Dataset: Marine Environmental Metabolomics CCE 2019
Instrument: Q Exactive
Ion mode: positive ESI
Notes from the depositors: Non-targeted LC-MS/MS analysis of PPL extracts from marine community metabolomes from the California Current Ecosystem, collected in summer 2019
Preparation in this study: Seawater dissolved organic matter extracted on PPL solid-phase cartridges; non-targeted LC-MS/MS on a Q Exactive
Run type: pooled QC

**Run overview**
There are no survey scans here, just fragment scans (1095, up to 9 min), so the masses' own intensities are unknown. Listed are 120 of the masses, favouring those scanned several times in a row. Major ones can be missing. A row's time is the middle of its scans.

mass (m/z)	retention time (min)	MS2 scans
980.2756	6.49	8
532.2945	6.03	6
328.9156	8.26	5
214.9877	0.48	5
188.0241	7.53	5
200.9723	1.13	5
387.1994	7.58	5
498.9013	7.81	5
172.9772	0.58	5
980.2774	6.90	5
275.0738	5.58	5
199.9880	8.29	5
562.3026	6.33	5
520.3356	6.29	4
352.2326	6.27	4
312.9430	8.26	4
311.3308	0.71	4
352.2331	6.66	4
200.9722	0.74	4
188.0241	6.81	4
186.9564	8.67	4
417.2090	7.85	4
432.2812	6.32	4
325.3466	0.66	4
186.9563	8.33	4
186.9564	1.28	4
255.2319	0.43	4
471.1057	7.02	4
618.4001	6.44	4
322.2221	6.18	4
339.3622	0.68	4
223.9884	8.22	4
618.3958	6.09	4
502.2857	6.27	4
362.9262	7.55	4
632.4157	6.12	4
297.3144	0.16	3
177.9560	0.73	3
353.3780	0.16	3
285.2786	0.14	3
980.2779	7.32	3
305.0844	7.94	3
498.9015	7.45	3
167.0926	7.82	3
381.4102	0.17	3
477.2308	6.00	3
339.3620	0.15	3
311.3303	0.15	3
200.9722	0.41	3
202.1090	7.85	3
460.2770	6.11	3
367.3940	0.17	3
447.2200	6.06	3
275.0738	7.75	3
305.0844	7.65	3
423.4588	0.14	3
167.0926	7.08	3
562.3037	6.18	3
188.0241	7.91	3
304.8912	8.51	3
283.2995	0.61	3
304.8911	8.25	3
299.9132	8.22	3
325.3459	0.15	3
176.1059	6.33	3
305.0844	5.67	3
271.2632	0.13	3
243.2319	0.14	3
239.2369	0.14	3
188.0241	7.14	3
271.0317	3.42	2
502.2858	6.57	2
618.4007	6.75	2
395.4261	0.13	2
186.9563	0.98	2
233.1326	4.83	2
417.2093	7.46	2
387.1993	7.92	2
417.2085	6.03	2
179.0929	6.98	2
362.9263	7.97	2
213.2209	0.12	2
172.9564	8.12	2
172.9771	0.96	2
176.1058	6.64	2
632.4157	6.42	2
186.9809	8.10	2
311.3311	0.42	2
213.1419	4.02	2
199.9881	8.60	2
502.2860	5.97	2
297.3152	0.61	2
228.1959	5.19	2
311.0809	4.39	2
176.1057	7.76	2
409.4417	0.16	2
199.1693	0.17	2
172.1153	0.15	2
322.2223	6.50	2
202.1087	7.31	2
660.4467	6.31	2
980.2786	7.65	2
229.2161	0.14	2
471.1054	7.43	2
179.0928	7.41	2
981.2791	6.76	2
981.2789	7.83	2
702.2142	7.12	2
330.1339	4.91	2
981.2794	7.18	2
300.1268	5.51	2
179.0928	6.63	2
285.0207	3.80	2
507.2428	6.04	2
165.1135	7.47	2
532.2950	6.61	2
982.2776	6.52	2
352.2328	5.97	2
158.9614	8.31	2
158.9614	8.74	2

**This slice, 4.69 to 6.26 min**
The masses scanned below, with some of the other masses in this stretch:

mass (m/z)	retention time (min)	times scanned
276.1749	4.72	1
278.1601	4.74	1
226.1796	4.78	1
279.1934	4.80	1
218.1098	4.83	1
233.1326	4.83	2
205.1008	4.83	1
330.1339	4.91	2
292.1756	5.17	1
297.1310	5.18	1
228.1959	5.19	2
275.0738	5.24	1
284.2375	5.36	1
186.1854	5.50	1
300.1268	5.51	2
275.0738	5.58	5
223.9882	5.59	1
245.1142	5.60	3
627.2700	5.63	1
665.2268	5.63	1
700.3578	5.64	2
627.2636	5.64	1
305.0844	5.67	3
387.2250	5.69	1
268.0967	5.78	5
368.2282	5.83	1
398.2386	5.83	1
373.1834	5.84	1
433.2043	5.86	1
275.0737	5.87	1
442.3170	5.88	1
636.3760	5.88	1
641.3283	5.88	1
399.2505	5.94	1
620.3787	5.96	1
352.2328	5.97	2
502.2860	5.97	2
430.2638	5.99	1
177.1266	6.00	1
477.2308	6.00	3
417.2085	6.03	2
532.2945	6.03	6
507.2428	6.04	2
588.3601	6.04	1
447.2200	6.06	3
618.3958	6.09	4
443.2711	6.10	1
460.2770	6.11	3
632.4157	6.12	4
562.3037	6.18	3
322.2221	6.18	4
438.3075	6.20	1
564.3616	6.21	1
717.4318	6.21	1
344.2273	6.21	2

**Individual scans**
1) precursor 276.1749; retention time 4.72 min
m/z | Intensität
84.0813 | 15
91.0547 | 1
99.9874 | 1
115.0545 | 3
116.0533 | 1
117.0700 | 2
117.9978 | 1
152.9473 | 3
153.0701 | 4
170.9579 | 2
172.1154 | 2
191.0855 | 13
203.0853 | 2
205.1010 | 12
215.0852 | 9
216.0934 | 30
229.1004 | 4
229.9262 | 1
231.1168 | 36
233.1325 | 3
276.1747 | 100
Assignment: Likely cyclobenzaprine, CN(C)CCC=C1c2ccccc2C=Cc2ccccc21 (C20H21N, [M+H]+). Confidence 0.74. Likely class: Dibenzocycloheptenes.
Possible structures for C20H21N [M+H]+ (probability): cyclobenzaprine, CN(C)CCC=C1c2ccccc2C=Cc2ccccc21 (74%); none of these (26%)
Peaks: 84.0813: C5H10N+; 115.0545: C9H7+; 117.0700: C9H9+; 153.0701: C12H9+; 191.0855: C15H11+; 203.0853: C16H11+ from *C=C1c2ccccc2C=Cc2ccccc21; 205.1010: C16H13+ from *C=C1c2ccccc2C=Cc2ccccc21; 216.0934: C17H12+•; 231.1168: C18H15+; 233.1325: C18H17+; 276.1747: C20H22N+ precursor

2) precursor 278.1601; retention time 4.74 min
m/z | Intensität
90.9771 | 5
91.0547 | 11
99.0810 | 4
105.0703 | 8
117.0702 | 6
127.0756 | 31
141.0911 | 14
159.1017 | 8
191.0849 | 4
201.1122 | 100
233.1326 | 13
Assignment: C12H24NO6+; most likely C12H20O6 as [M+NH4]+. No structure assigned. Confidence 0.96.
Peaks: 91.0547: C7H7+; 105.0703: C8H9+; 117.0702: C9H9+; 127.0756: C7H11O2+; 141.0911: C8H13O2+; 159.1017: C8H15O3+; 201.1122: C10H17O4+

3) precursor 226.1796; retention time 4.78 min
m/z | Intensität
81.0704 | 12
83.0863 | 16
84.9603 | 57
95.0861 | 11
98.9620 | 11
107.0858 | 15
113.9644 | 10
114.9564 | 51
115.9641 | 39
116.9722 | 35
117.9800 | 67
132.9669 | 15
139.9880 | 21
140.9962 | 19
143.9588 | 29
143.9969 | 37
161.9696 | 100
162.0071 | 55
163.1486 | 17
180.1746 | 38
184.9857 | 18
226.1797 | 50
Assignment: Tentative composition C13H24NO2+. This scan alone may not settle the call. Much of the strong signal is not assigned to this ion.

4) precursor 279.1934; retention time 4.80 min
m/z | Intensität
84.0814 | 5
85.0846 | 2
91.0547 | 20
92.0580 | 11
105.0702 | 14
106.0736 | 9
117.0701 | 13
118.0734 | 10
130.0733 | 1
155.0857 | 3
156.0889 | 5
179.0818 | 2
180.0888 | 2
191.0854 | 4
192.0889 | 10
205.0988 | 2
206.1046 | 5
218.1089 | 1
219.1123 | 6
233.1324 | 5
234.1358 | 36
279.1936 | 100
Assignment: Tentative composition C20H24N+. What was isolated is the M+1 isotope of that ion.

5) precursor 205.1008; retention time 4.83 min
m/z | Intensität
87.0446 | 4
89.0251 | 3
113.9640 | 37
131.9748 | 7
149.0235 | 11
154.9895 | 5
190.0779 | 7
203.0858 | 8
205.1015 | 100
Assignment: Ion formula C16H13+; adduct and structure open. Possibly formed in the source.

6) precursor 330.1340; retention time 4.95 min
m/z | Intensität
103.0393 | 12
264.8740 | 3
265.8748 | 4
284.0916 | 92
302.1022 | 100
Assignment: C18H20NO5+; most likely C18H19NO5 as [M+H]+. No structure assigned. Confidence 0.95.
Peaks: 103.0393: C4H7O3+; 284.0916: C16H14NO4+; 302.1022: C16H16NO5+

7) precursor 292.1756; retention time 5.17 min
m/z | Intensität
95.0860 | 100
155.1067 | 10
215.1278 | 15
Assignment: C13H26NO6+; most likely C13H22O6 as [M+NH4]+. No structure assigned. Confidence 1.00.
Peaks: 95.0860: C7H11+; 155.1067: C9H15O2+; 215.1278: C11H19O4+

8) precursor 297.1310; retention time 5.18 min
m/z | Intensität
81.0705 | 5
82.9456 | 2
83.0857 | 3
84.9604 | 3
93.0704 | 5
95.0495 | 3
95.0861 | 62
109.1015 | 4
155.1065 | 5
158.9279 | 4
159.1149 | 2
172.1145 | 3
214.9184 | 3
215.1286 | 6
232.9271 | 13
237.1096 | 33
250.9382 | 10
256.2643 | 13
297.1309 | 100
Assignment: Appears at about the same time as scan 7, and the two masses fit one molecule, C13H22O6, as [M+NH4]+ there and [M+Na]+ here. That would make the ion C13H22NaO6+.
Possible structures for C13H22O6 [M+Na]+ (probability): 2,2-bis(acetyloxymethyl)pentyl acetate, CCCC(COC(C)=O)(COC(C)=O)COC(C)=O (14%); 4,7-diacetyloxyheptyl acetate, CC(=O)OCCCC(CCCOC(C)=O)OC(C)=O (6%); (3,5-diacetyloxy-2,4-dimethylpentyl) acetate, CC(=O)OCC(C)C(OC(C)=O)C(C)COC(C)=O (6%); CCCCC(OC(C)=O)C(COC(C)=O)OC(C)=O (in silico) (6%); none of these (68%)
Peaks: 81.0705: C6H9+; 83.0857: C6H11+; 93.0704: C7H9+; 95.0495: C6H7O+; 95.0861: C7H11+; 109.1015: C8H13+; 155.1065: C9H15O2+; 215.1286: C11H19O4+; 237.1096: C11H18NaO4+; 297.1309: C13H22NaO6+ precursor

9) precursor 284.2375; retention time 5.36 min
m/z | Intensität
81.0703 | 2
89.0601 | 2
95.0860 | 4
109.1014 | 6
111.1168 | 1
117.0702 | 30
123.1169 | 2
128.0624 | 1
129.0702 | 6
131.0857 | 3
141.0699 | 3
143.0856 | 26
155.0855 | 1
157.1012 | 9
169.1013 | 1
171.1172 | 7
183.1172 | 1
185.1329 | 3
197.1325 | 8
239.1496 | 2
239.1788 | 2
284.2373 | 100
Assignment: Ion formula C20H30N+; adduct and structure open. Confidence 1.00.
Peaks: 81.0703: C6H9+; 95.0860: C7H11+; 109.1014: C8H13+; 117.0702: C9H9+; 123.1169: C9H15+; 129.0702: C10H9+; 131.0857: C10H11+; 141.0699: C11H9+; 143.0856: C11H11+; 157.1012: C12H13+; 171.1172: C13H15+; 183.1172: C14H15+; 185.1329: C14H17+; 197.1325: C15H17+; 284.2373: C20H30N+ precursor

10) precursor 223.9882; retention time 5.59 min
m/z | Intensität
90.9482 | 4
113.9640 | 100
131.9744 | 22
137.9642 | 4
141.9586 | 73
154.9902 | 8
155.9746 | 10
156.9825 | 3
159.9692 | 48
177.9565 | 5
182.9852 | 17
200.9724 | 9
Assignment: Reads as inorganic or metal-containing ion. Confidence 0.80.

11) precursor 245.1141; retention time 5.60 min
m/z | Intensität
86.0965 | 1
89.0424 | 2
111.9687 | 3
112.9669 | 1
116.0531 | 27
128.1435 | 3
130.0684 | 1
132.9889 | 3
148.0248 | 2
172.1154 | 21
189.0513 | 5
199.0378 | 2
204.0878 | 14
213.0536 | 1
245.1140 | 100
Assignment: Tentative composition C11H21N2S2+. Confidence 0.62.
Peaks: 89.0424: C4H9S+; 116.0531: C5H10NS+; 128.1435: C8H18N+; 132.9889: C3H5N2S2+; 148.0248: C5H10NS2+; 172.1154: C9H18NS+; 189.0513: C7H13N2S2+; 204.0878: C9H18NS2+; 245.1140: C11H21N2S2+ precursor

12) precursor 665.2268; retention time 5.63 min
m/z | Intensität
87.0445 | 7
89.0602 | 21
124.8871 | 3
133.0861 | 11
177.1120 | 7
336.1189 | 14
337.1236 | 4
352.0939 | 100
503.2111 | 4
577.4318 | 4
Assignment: Tentative composition C36H38KN2O8+. This ion alone may not settle the call. Confidence 0.70.
Peaks: 87.0445: C4H7O2+; 352.0939: C15H21KO7+•

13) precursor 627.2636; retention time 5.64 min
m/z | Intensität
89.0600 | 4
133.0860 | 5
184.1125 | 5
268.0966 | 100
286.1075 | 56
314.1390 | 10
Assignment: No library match. Formula candidates: C29H40N4NaO10+, score 0.10.

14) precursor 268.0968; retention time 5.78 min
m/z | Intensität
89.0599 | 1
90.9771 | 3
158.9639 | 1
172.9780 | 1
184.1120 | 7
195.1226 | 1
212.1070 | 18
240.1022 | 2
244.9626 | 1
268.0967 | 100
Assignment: Ion formula C16H14NO3+; adduct and structure open. Confidence 1.00. Likely class: Coumarins and derivatives.
Peaks: 184.1120: C13H14N+; 212.1070: C14H14NO+; 240.1022: C15H14NO2+; 268.0967: C16H14NO3+ precursor

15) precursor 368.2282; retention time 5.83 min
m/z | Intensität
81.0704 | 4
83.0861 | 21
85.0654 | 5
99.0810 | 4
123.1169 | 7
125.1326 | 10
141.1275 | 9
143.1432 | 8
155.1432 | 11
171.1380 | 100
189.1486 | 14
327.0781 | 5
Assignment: C16H34NO8+; most likely C16H30O8 as [M+NH4]+. No structure assigned. Confidence 0.96.
Peaks: 81.0704: C6H9+; 83.0861: C6H11+; 85.0654: C5H9O+; 123.1169: C9H15+; 125.1326: C9H17+; 141.1275: C9H17O+; 143.1432: C9H19O+; 155.1432: C10H19O+; 171.1380: C10H19O2+; 189.1486: C10H21O3+

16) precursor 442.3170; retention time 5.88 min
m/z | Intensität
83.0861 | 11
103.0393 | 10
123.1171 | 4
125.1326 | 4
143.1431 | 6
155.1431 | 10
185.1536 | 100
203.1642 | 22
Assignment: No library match. Formula candidates: C24H44NO6+, score 0.63. Under C24H44NO6+: assigned product ions: 203.1642 C11H23O3+, 185.1536 C11H21O2+, 155.1431 C10H19O+, 143.1431 C9H19O+, 125.1326 C9H17+, 123.1171 C9H15+, 103.0393 C4H7O3+, 83.0861 C6H11+.

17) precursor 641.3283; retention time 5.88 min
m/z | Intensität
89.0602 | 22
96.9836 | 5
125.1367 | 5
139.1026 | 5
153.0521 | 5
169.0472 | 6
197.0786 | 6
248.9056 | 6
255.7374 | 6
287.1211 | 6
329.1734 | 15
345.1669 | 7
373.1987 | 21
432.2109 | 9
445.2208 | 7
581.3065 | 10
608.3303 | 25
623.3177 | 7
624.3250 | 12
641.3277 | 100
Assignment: Tentative composition C34H50NaO10+.

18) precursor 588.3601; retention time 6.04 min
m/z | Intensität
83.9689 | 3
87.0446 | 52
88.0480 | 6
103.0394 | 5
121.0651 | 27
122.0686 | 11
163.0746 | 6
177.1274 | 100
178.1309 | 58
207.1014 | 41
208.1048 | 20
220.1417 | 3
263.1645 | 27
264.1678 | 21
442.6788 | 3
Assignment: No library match. Formula: undetermined. Fragments with one fitting formula: 121.0651 C8H9O+, 87.0446 C4H7O2+.

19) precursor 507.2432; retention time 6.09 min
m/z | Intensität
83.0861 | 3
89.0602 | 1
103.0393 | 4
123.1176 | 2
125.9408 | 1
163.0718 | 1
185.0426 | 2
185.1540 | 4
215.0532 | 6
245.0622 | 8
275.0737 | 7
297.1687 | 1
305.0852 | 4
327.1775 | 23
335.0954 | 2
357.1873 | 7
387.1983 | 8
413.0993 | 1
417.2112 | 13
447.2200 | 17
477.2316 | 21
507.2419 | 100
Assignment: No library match. Formula: undetermined. Fragments with one fitting formula: 123.1176 C9H15+, 103.0393 C4H7O3+, 89.0602 C4H9O2+, 83.0861 C6H11+.

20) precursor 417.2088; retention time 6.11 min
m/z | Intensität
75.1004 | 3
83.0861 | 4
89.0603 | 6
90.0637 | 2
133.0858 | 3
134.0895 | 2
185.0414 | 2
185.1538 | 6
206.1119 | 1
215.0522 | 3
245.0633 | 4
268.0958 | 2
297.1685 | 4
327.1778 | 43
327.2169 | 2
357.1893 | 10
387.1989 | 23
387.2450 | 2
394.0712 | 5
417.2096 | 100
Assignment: C18H34NaO9+; most likely C18H34O9 as [M+Na]+. No structure assigned. This ion alone may not settle the call. Confidence 0.89.
Peaks: 83.0861: C6H11+; 89.0603: C4H9O2+; 133.0858: C6H13O3+; 185.1538: C11H21O2+; 215.0522: C7H12NaO6+; 245.0633: C8H14NaO7+; 297.1685: C14H26NaO5+; 327.1778: C15H28NaO6+; 357.1893: C16H30NaO7+; 387.1989: C17H32NaO8+; 417.2096: C18H34NaO9+ precursor

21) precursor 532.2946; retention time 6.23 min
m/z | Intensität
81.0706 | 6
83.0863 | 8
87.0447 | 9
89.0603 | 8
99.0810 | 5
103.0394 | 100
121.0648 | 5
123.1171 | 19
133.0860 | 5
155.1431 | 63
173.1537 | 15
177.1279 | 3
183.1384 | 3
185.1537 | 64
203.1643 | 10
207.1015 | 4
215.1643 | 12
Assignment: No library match. Formula candidates: C26H46NO8S+, score 0.18. Fragments with one fitting formula: 173.1537 C10H21O2+, 155.1431 C10H19O+, 123.1171 C9H15+, 103.0394 C4H7O3+, 99.0810 C6H11O+, 89.0603 C4H9O2+, 87.0447 C4H7O2+, 81.0706 C6H9+.

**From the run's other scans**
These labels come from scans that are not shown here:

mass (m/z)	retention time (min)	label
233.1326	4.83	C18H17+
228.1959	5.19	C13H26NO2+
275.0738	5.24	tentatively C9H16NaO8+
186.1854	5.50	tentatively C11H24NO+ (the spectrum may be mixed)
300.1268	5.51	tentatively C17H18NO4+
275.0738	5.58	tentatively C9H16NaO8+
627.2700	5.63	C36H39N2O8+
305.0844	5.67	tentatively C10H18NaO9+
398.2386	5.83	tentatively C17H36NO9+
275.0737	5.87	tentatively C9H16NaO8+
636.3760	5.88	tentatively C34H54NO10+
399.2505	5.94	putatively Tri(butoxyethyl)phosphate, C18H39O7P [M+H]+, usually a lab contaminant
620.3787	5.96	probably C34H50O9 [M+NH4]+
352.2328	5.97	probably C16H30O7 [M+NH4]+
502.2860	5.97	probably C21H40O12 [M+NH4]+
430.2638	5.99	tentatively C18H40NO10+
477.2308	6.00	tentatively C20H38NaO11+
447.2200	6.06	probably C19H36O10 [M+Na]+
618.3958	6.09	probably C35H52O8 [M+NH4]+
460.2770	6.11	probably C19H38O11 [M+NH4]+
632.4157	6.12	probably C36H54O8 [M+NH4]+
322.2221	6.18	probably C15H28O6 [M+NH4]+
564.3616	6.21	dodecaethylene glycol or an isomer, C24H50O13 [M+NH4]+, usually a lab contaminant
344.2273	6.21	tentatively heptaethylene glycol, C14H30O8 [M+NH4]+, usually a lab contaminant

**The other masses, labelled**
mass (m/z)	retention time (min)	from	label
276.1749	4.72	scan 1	likely cyclobenzaprine, C20H21N [M+H]+
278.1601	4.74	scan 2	probably C12H20O6 [M+NH4]+
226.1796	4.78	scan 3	tentatively C13H24NO2+ (the spectrum may be mixed)
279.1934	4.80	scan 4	perhaps an isotope peak of C20H24N+
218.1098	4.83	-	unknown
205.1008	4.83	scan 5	probably C16H13+
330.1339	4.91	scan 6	probably C18H19NO5 [M+H]+
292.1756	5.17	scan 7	probably C13H22O6 [M+NH4]+
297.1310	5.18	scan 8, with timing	probably [M+Na]+ of the molecule that gives 292.1756 (C13H22O6)
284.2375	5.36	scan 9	C20H30N+
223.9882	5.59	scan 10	probably an inorganic or metal-containing ion
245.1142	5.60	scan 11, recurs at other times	tentatively C11H21N2S2+ (perhaps background, or a peak's tail)
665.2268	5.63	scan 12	tentatively C36H38KN2O8+
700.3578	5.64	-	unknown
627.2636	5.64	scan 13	unknown
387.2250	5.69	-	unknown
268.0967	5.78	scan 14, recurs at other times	C16H14NO3+ (perhaps background, or a peak's tail)
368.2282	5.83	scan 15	probably C16H30O8 [M+NH4]+
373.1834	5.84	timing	probably [M+Na]+ of the molecule that gives 368.2282 (C16H30O8)
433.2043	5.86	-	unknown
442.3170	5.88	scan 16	unknown
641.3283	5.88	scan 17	tentatively C34H50NaO10+
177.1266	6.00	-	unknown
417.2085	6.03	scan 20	probably C18H34O9 [M+Na]+
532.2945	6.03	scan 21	unknown
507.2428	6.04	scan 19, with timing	probably [M+Na]+ of the molecule that gives 502.2860 (C21H40O12)
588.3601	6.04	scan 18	unknown
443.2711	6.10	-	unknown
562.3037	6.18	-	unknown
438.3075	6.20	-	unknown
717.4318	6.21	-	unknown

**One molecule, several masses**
- At 5.17 min, 2 masses probably come from one molecule, C13H22O6: 292.1756 [M+NH4]+ and 297.1310 [M+Na]+.
- At 5.83 min, 2 masses probably come from one molecule, C16H30O8: 368.2282 [M+NH4]+ and 373.1834 [M+Na]+.
- At 5.97 min, 2 masses probably come from one molecule, C21H40O12: 502.2860 [M+NH4]+ and 507.2428 [M+Na]+.